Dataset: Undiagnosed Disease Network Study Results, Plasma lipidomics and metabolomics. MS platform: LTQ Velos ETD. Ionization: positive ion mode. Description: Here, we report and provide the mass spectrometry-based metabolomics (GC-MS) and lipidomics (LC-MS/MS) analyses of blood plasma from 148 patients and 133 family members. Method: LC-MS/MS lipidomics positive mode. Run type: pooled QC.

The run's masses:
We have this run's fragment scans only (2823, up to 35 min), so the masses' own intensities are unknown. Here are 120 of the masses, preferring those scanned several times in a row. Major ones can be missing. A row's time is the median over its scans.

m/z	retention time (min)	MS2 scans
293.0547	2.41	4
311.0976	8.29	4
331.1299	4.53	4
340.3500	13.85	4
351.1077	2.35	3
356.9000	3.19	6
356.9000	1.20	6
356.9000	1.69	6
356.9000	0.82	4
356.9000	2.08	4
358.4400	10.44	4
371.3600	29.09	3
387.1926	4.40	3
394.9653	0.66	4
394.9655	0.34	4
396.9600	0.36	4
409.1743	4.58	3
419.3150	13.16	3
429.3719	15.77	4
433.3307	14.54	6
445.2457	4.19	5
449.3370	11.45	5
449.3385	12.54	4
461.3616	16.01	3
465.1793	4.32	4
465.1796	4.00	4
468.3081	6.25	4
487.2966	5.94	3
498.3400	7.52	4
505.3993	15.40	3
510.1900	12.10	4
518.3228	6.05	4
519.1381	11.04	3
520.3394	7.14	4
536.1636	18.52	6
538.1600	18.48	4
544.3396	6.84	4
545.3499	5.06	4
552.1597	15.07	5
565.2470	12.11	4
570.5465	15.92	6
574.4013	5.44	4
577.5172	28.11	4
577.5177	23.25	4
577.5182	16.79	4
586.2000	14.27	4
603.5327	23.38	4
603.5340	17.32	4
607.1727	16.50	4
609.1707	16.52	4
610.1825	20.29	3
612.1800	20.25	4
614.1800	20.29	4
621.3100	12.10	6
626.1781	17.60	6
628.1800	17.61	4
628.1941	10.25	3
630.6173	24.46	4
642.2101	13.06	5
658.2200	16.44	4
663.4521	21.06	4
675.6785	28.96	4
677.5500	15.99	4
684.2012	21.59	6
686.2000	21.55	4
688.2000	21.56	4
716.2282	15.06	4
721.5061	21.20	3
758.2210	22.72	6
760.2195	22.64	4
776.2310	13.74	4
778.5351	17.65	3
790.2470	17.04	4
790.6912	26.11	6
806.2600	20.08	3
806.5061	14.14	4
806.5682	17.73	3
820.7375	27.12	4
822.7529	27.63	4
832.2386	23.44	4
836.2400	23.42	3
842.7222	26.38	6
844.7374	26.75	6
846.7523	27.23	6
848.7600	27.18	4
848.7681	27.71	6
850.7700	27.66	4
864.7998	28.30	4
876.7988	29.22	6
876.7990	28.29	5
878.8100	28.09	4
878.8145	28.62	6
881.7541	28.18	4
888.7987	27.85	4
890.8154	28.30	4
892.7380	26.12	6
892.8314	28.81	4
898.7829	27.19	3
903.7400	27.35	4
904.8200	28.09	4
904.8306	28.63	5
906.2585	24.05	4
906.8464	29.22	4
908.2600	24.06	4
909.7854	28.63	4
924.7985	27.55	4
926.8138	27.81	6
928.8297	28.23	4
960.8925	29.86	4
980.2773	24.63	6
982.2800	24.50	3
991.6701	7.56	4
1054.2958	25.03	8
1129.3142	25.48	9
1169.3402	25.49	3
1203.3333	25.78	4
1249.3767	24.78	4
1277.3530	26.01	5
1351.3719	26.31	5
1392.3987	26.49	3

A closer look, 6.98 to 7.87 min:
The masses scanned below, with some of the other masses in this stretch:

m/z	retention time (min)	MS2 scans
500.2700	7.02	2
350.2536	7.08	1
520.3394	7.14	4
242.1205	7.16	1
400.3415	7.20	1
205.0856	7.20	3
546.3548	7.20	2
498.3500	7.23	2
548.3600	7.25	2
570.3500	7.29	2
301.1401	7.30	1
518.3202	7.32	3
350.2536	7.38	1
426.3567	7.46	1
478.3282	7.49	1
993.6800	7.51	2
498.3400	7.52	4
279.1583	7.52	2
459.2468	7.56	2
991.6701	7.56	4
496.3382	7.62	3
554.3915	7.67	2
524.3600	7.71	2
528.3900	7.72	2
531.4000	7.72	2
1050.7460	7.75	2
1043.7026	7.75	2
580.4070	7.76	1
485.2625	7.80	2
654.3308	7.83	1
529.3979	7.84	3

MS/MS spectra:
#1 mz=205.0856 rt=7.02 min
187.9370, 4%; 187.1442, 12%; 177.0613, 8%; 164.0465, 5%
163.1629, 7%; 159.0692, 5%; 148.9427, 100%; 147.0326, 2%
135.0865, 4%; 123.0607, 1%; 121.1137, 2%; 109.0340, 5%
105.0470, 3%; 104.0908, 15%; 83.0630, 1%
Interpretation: Ion formula probably C12H13O3+. A better scan would help confirm this. Some main peaks are unassigned, so the spectrum may be mixed.

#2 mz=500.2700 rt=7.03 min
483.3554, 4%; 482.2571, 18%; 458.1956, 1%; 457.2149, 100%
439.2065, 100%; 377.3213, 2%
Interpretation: Candidate ion formulas, none certain: C34H34N3O+ 0.13. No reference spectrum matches.

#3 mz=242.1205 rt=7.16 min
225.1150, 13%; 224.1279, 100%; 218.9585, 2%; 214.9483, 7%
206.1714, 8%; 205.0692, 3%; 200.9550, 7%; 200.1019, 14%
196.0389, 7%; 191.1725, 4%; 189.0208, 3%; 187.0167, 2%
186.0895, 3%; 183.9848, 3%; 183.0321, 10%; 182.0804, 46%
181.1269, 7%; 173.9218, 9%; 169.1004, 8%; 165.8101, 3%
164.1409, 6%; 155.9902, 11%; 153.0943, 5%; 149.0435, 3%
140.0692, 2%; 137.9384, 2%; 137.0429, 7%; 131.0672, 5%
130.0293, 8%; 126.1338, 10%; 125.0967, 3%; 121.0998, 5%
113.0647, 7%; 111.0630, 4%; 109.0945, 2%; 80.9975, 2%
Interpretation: Ion formula probably C12H20NO2S+. A better scan would help confirm this. Some main peaks are unassigned, so the spectrum may be mixed.

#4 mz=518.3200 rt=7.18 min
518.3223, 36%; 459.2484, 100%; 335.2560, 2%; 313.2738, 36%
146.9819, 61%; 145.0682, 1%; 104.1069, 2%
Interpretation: Tentatively the lipid LPC 16:0 (C24H50NO7P, [M+Na]+). (p = 0.64).
Fragment ions: 146.9819 = C2H5NaO4P+ | 313.2738 = C19H37O3+ | 459.2484 = C21H41NaO7P+ (C3H9N lost) | 518.3223 = C24H50NNaO7P+ precursor

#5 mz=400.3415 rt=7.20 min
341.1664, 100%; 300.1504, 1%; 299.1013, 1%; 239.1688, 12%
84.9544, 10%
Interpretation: Composition C23H46NO4+; not identified further. Some main peaks are unassigned, so the spectrum may be mixed.

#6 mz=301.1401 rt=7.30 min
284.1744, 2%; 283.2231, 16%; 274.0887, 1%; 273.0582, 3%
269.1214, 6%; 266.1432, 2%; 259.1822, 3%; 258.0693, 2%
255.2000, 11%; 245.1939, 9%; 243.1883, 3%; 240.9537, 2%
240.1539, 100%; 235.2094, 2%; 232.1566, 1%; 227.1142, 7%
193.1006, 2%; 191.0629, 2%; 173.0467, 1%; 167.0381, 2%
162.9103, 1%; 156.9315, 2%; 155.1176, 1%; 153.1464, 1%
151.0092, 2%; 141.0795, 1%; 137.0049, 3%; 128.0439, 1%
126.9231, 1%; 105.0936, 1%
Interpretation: Ion formula probably C16H22NaO4+. This ion alone may not settle the call. Some main peaks are unassigned, so the spectrum may be mixed.

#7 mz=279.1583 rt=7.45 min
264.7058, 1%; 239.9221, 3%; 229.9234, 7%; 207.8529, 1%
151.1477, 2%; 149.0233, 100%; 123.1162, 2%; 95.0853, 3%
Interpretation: Likely formula C16H22O4 ([M+H]+, ion C16H23O4+). (p = 0.92). Class: Benzene and substituted derivatives.
Fragment ions: 149.0233 = C8H5O3+

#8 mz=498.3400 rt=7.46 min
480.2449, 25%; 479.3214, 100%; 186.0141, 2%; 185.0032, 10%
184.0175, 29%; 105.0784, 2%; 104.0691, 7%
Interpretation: Ion formula probably C27H48NO7+. A better scan would help confirm this.

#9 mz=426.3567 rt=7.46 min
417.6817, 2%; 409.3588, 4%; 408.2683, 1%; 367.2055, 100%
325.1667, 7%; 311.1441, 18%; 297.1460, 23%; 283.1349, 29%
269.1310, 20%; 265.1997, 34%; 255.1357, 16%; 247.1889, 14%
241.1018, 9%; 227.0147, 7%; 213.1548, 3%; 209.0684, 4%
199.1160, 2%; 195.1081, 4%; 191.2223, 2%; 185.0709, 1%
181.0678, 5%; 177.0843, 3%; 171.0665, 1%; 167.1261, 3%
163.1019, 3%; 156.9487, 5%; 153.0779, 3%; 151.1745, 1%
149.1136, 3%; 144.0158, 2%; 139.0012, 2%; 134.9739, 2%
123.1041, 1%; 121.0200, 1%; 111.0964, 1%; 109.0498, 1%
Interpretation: Ion formula probably C25H48NO4+. A better scan would help confirm this. Some main peaks are unassigned, so the spectrum may be mixed.

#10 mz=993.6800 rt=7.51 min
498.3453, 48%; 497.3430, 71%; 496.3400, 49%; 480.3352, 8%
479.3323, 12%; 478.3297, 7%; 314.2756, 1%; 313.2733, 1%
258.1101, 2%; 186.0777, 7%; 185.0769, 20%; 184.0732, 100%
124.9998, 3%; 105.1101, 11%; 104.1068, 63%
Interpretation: Ion formula probably C48H101N2O14P2+. The selected precursor is its M+2 isotope peak. (p = 0.58)

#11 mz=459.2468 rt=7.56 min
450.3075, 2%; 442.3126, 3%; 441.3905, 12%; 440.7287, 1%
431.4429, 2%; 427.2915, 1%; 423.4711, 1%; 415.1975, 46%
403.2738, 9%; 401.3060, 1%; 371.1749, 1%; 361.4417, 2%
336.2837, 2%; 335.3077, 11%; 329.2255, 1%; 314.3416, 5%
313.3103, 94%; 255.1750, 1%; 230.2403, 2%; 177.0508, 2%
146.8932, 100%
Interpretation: Ion formula probably C21H41NaO7P+. A better scan would help confirm this. Some main peaks are unassigned, so the spectrum may be mixed.

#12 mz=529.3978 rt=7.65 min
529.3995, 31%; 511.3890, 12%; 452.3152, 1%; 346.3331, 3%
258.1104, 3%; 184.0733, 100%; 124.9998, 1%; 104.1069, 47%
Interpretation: Mass differences fit H2O to 511.3890. Candidate ion formulas, none certain: C32H53N2O4+ 0.76. If right, neutral C32H52N2O4, [M+H]+. Assuming C32H53N2O4+: assigned ions: 511.3890 C32H51N2O3+, 104.1069 C5H14NO+. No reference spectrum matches.

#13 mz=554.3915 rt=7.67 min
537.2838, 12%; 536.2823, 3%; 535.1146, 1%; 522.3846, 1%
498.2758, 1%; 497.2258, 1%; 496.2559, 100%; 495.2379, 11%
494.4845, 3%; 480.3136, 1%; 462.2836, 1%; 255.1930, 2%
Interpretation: Ion formula probably C26H57N3O7P+. A better scan would help confirm this. Some main peaks are unassigned, so the spectrum may be mixed.

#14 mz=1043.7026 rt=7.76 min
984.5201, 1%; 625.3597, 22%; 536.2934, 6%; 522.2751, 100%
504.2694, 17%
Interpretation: Composition C52H105N2O14P2+; not identified further. A better scan would help confirm this. Some main peaks are unassigned, so the spectrum may be mixed.

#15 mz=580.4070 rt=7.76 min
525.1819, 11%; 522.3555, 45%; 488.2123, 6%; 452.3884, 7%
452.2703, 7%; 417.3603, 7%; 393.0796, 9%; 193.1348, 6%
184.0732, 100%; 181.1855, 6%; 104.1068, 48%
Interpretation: Ion formula probably C28H59N3O7P+. A better scan would help confirm this. (p = 0.72).
Fragment ions: 104.1068 = C5H14NO+ | 184.0732 = C5H15NO4P+ | 522.3555 = C26H53NO7P+ (C2H6N2 lost)

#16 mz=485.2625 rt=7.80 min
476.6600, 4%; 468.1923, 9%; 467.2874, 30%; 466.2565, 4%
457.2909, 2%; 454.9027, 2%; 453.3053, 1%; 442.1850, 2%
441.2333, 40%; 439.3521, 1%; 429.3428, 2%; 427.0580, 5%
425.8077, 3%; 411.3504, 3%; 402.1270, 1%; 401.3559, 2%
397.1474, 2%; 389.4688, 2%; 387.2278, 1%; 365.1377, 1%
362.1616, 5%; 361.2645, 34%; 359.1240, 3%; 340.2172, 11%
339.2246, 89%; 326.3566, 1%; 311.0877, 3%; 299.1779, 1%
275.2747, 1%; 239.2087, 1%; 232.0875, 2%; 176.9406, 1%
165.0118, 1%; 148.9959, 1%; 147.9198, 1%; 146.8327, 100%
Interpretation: Composition C23H43NaO7P+; not identified further. A better scan would help confirm this.

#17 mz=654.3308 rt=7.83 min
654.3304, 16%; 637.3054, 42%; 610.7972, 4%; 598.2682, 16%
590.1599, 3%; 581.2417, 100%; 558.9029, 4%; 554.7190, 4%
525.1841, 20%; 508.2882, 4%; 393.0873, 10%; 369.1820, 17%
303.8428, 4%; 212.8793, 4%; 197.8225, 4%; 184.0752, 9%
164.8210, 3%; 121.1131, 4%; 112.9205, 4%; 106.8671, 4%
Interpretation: Ion formula probably C33H54NO8P2+. (p = 0.58).
Candidates for C33H50O8P2 [M+NH4]+, with the chance of each: CC(C)(C)c1ccc(OP2(=O)OCC3(CO2)COP(=O)(Oc2ccc(C(C)(C)C)cc2C(C)(C)C)OC3)c(C(C)(C)C)c1: 0.33 | something else: 0.67
Fragment ions: 184.0752 = C12H10NO+ | 369.1820 = C19H30O5P+ | 393.0873 = C15H23O8P2+ | 581.2417 = C29H43O8P2+ (C4H11N lost) | 598.2682 = C29H46NO8P2+ (C4H8 lost) | 637.3054 = C33H51O8P2+ (NH3 lost) | 654.3304 = C33H54NO8P2+ precursor

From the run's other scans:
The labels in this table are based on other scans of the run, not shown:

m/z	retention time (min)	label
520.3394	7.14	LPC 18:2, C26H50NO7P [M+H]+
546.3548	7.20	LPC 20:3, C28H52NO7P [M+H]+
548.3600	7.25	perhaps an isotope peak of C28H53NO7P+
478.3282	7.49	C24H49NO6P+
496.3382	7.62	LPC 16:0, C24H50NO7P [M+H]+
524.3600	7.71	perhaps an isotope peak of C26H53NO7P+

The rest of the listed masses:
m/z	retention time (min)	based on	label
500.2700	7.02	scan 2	unknown
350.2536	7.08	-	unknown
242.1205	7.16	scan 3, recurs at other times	tentatively C12H20NO2S+ (the spectrum may be mixed) (perhaps background, or a peak's tail)
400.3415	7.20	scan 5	probably C23H46NO4+ (the spectrum may be mixed)
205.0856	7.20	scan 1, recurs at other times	tentatively C12H13O3+ (the spectrum may be mixed) (perhaps background, or a peak's tail)
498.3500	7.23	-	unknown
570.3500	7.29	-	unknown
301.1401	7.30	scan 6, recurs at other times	tentatively C16H22NaO4+ (the spectrum may be mixed) (perhaps background, or a peak's tail)
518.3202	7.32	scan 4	tentatively LPC 16:0, C24H50NO7P [M+Na]+
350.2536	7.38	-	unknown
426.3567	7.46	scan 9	tentatively C25H48NO4+ (the spectrum may be mixed)
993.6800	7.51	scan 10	perhaps an isotope peak of C48H101N2O14P2+
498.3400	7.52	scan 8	tentatively C27H48NO7+
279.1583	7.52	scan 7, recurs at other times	probably C16H22O4 [M+H]+ (perhaps background, or a peak's tail)
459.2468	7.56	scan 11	tentatively C21H41NaO7P+ (the spectrum may be mixed)
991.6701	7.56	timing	probably [2M+H]+ of the molecule that gives 496.3382 (LPC 16:0)
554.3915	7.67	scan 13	tentatively C26H57N3O7P+ (the spectrum may be mixed)
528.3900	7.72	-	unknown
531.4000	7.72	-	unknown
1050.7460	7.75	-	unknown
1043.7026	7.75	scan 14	probably C52H105N2O14P2+ (the spectrum may be mixed)
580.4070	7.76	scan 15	tentatively C28H59N3O7P+
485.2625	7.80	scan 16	probably C23H43NaO7P+
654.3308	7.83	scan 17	tentatively C33H54NO8P2+
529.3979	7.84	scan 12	unknown

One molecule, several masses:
- At 7.62 min, 2 masses probably come from one molecule, LPC 16:0 (C24H50NO7P): 496.3382 [M+H]+ and 991.6701 [2M+H]+.